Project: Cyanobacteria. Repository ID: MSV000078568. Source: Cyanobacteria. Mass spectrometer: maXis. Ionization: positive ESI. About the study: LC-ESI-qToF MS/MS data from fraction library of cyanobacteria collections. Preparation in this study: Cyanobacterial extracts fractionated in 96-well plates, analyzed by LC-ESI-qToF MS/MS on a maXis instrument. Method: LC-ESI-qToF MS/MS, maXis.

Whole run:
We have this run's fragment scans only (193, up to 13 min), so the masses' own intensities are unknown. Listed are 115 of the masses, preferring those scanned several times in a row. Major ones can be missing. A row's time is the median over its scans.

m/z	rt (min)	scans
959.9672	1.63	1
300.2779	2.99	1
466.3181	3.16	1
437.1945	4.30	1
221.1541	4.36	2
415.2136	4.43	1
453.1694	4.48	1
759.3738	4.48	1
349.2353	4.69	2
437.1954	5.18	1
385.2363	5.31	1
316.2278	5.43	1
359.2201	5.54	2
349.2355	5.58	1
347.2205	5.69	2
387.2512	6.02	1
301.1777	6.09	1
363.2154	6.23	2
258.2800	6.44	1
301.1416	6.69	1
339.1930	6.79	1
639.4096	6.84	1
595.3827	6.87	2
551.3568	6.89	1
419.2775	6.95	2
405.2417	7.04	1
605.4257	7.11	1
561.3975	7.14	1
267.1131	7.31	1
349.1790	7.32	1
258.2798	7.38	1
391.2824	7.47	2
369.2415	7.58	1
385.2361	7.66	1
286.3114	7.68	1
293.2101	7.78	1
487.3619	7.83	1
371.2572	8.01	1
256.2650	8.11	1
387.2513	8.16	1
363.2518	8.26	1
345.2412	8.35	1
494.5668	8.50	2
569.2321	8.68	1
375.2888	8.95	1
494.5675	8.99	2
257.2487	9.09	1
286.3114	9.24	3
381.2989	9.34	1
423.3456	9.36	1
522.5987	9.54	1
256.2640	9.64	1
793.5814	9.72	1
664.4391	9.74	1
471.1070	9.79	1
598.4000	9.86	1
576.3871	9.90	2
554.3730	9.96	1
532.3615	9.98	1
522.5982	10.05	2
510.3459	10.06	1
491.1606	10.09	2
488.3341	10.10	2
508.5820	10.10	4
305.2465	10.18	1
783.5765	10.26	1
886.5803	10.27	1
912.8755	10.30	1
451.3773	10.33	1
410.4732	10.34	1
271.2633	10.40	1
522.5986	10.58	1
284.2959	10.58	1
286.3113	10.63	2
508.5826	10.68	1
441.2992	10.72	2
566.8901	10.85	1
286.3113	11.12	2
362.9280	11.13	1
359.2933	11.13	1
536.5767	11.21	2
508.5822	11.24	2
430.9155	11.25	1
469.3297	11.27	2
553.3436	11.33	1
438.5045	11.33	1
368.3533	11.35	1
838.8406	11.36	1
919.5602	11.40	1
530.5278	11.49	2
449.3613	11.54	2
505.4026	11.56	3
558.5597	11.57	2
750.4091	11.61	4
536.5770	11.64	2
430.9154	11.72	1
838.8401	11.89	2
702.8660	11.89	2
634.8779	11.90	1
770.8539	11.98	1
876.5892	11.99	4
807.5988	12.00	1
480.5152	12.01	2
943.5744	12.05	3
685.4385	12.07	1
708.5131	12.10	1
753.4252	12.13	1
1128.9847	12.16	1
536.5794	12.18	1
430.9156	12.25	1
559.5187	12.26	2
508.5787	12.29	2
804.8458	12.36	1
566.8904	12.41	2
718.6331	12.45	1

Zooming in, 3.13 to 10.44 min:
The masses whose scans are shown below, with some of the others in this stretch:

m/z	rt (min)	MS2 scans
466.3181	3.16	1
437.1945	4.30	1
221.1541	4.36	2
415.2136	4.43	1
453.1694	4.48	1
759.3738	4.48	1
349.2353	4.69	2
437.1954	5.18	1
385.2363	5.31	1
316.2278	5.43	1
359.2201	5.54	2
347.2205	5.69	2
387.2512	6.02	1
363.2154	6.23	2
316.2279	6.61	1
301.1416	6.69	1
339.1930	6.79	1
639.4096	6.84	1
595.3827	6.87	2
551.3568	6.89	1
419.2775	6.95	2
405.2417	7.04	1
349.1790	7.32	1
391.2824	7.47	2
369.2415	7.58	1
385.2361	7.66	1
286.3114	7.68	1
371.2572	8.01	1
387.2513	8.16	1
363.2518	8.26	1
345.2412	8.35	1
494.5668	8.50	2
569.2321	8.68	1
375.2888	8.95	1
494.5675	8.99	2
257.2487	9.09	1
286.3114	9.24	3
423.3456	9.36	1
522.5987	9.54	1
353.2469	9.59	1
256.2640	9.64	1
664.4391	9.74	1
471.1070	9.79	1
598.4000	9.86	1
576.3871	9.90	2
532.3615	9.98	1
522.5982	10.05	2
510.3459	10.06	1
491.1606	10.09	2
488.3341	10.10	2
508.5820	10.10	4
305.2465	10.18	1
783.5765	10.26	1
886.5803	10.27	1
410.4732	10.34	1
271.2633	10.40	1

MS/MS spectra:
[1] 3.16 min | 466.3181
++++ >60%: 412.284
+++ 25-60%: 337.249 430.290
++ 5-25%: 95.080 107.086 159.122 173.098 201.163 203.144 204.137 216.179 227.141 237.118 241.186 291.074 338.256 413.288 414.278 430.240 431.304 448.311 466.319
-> [M+H]+ of C26H43NO6; a weak lead is glycocholic acid, CC(CCC(=O)NCC(=O)O)C1CCC2C3C(O)CC4CC(O)CCC4(C)C3CC(O)C12C or something close to it. Class: Steroids and steroid derivatives.
Annotated peaks:
- 107.086 = C8H11+
- 173.098 = C12H13O+
- 201.163 = C15H21+
- 203.144 = C14H19O+
- 204.137 = C13H18NO+
- 227.141 = C16H19O+
- 337.249 = C24H33O+
- 338.256 = C16H36NO6+
- 412.284 = C26H38NO3+ (loss of 3 H2O)
- 430.290 = C26H40NO4+ (loss of 2 H2O)
- 448.311 = C26H42NO5+ (loss of H2O)
- 466.319 = C26H44NO6+ (precursor)
Candidates for C26H43NO6 [M+H]+, with the chance of each:
- glycocholic acid, CC(CCC(=O)NCC(=O)O)C1CCC2C3C(O)CC4CC(O)CCC4(C)C3CC(O)C12C, p=10%
- glycohyocholic acid, CC(CCC(=O)NCC(=O)O)C1CCC2C3C(O)C(O)C4CC(O)CCC4(C)C3CCC12C, p=6%
- CC(CCC(=O)NCC(=O)O)C1CCC2C3(O)CCC4CC(O)CCC4(C)C3CC(O)C12C, p=4%
- other, p=80%

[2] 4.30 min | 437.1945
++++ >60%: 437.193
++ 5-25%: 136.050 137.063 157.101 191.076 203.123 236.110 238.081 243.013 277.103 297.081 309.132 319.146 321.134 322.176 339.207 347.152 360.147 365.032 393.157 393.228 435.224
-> Tentative composition C24H30NaO6+. Another ion of the same compound would help confirm this.

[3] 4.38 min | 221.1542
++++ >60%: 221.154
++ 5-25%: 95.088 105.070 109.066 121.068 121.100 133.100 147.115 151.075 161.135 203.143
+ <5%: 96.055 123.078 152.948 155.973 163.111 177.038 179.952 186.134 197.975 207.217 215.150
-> Tentative composition C14H21O2+.

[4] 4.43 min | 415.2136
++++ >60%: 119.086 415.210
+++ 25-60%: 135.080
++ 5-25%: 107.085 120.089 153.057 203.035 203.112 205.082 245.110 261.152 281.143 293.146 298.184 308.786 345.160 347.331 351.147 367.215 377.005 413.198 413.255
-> Tentative composition C24H31O6+.
Annotated peaks:
- 107.085 = C8H11+
- 119.086 = C9H11+
- 135.080 = C9H11O+
- 203.035 = C11H7O4+
- 415.210 = C24H31O6+ (precursor)

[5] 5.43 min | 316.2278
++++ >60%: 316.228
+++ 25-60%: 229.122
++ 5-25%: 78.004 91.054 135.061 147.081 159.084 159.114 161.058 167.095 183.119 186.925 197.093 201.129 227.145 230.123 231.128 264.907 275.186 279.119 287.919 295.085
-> Tentative composition C20H30NO2+.

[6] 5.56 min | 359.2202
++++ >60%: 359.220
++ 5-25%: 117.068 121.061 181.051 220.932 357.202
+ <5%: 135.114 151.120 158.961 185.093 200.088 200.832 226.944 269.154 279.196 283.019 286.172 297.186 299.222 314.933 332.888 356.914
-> Tentative composition C20H32NaO4+. A better scan would help confirm this.

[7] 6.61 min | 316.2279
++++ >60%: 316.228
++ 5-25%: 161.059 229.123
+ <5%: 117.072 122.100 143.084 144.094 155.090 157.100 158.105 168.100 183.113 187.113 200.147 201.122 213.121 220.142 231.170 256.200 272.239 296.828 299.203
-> Tentative composition C20H30NO2+.

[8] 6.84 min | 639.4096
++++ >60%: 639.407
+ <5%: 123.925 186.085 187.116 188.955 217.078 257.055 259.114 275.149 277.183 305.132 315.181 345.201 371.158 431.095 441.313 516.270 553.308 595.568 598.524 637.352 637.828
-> Tentative composition C33H60NaO10+. Another ion of the same compound would help confirm this.

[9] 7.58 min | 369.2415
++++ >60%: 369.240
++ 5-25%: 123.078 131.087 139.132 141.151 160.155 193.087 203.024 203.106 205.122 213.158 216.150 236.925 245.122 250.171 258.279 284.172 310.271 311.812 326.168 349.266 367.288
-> The ion is C22H34NaO3+. A better scan would help confirm this.

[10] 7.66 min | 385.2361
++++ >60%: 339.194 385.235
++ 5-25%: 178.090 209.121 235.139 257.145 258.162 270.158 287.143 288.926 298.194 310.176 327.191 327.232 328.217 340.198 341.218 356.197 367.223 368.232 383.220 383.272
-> Tentative composition C22H34NaO4+. A better scan would help confirm this.
Annotated peaks:
- 339.194 = C20H28NaO3+ (loss of C2H6O)
- 367.223 = C22H32NaO3+ (loss of H2O)
- 385.235 = C22H34NaO4+ (precursor)

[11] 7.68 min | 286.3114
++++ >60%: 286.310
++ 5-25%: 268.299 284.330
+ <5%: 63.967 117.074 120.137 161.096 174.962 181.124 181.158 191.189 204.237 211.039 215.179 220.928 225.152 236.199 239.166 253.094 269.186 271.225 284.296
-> The ion is C18H40NO+. A better scan would help confirm this.

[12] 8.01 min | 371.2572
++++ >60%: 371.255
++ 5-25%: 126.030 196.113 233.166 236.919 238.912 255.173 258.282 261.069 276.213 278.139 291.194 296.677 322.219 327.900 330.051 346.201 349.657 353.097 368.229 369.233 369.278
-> Tentative composition C24H35O3+. A better scan would help confirm this.

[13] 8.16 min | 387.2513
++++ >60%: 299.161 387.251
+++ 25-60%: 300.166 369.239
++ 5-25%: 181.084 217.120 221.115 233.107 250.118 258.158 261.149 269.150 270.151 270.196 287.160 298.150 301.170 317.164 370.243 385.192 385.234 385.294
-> Tentative composition C24H35O4+. A better scan would help confirm this.
Annotated peaks:
- 181.084 = C10H13O3+
- 217.120 = C14H17O2+
- 221.115 = C13H17O3+
- 261.149 = C16H21O3+
- 299.161 = C19H23O3+ (loss of C5H12O)
- 369.239 = C24H33O3+ (loss of H2O)
- 387.251 = C24H35O4+ (precursor)

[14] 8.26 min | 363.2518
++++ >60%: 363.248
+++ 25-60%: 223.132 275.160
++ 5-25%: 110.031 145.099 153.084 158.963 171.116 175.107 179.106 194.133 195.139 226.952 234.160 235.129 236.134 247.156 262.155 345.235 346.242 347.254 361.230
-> The ion is C20H36NaO4+. A better scan would help confirm this.

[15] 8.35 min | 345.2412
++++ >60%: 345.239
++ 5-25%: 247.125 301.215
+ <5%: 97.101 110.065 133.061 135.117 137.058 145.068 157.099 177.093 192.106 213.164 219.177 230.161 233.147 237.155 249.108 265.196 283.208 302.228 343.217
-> Tentative composition C20H34NaO3+. Another ion of the same compound would help confirm this.

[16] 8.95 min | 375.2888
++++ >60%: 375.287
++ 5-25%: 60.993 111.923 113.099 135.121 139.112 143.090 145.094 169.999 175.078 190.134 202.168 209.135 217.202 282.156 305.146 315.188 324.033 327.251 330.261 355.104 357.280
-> Tentative composition C24H39O3+.

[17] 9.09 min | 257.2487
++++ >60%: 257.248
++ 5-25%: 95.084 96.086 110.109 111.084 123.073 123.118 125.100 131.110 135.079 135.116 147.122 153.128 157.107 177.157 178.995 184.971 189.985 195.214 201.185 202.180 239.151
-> Tentative composition C16H33O2+. Much of the strong signal is not assigned to this ion.

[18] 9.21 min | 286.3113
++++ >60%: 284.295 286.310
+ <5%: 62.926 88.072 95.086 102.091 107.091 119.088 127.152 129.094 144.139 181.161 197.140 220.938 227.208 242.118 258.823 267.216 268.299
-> Tentative composition C18H40NO+. A better scan would help confirm this.

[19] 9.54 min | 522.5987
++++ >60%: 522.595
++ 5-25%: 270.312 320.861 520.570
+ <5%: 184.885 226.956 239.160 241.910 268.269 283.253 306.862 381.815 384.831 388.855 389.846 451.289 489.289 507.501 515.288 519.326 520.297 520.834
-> Tentative composition C36H76N+. A better scan would help confirm this.

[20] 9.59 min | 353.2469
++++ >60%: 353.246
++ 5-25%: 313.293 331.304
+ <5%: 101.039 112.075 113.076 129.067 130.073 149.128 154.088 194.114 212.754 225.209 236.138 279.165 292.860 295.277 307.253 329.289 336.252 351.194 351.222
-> The ion is C22H34NaO2+. Another ion of the same compound would help confirm this.

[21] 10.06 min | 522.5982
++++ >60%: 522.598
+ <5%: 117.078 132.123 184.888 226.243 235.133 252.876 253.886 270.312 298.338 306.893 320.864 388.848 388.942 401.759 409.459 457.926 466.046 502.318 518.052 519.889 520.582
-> Tentative composition C36H76N+.

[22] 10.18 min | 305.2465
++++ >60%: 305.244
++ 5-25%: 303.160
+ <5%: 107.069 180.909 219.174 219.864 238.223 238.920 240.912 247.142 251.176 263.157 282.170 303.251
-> Tentative composition C18H34NaO2+. Another ion of the same compound would help confirm this.

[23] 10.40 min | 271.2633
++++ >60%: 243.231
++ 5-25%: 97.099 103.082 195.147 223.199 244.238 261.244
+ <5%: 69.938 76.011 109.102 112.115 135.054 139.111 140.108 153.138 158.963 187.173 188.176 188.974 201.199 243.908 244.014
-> Ion C17H35O2+, likely [M+H]+ of C17H34O2; structure open. Class: Fatty Acyls.
Annotated peaks:
- 97.099 = C7H13+
- 243.231 = C15H31O2+ (loss of C2H4)

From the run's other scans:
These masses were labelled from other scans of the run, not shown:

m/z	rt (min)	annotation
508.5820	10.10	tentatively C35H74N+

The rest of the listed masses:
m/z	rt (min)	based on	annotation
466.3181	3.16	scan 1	tentatively glycocholic acid or an isomer, C26H43NO6 [M+H]+
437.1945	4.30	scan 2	tentatively C24H30NaO6+
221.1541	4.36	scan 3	tentatively C14H21O2+
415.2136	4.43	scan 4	tentatively C24H31O6+
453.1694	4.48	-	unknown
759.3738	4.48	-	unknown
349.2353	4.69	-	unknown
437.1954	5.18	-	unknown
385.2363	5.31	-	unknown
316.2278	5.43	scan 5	tentatively C20H30NO2+
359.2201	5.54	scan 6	tentatively C20H32NaO4+
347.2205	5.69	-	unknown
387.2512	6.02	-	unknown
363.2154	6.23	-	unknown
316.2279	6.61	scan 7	tentatively C20H30NO2+
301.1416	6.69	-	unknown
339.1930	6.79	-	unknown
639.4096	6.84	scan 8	tentatively C33H60NaO10+
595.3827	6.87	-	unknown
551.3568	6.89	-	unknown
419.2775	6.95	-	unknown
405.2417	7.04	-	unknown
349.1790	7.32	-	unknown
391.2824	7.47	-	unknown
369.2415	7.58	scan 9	probably C22H34NaO3+
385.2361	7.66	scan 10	tentatively C22H34NaO4+
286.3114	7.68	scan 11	probably C18H40NO+
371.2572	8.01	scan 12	tentatively C24H35O3+
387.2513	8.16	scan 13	tentatively C24H35O4+
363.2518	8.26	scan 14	probably C20H36NaO4+
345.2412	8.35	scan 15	tentatively C20H34NaO3+
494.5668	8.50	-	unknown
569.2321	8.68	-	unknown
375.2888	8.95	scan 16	tentatively C24H39O3+
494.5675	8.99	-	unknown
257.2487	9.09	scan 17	tentatively C16H33O2+ (the spectrum may be mixed)
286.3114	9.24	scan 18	tentatively C18H40NO+
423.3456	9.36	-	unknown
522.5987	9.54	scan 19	tentatively C36H76N+
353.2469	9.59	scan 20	probably C22H34NaO2+
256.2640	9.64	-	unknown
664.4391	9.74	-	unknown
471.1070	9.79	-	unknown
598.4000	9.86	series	probably an ethoxylated polymer, in a series 44.026 Da apart in neutral mass
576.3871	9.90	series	probably an ethoxylated polymer, in a series 44.026 Da apart in neutral mass
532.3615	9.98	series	probably an ethoxylated polymer, in a series 44.026 Da apart in neutral mass
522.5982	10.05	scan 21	tentatively C36H76N+
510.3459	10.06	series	probably an ethoxylated polymer, in a series 44.026 Da apart in neutral mass
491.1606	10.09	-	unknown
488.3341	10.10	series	probably an ethoxylated polymer, in a series 44.026 Da apart in neutral mass
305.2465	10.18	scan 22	tentatively C18H34NaO2+
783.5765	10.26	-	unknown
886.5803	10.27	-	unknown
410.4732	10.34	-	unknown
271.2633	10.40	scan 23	probably C17H34O2 [M+H]+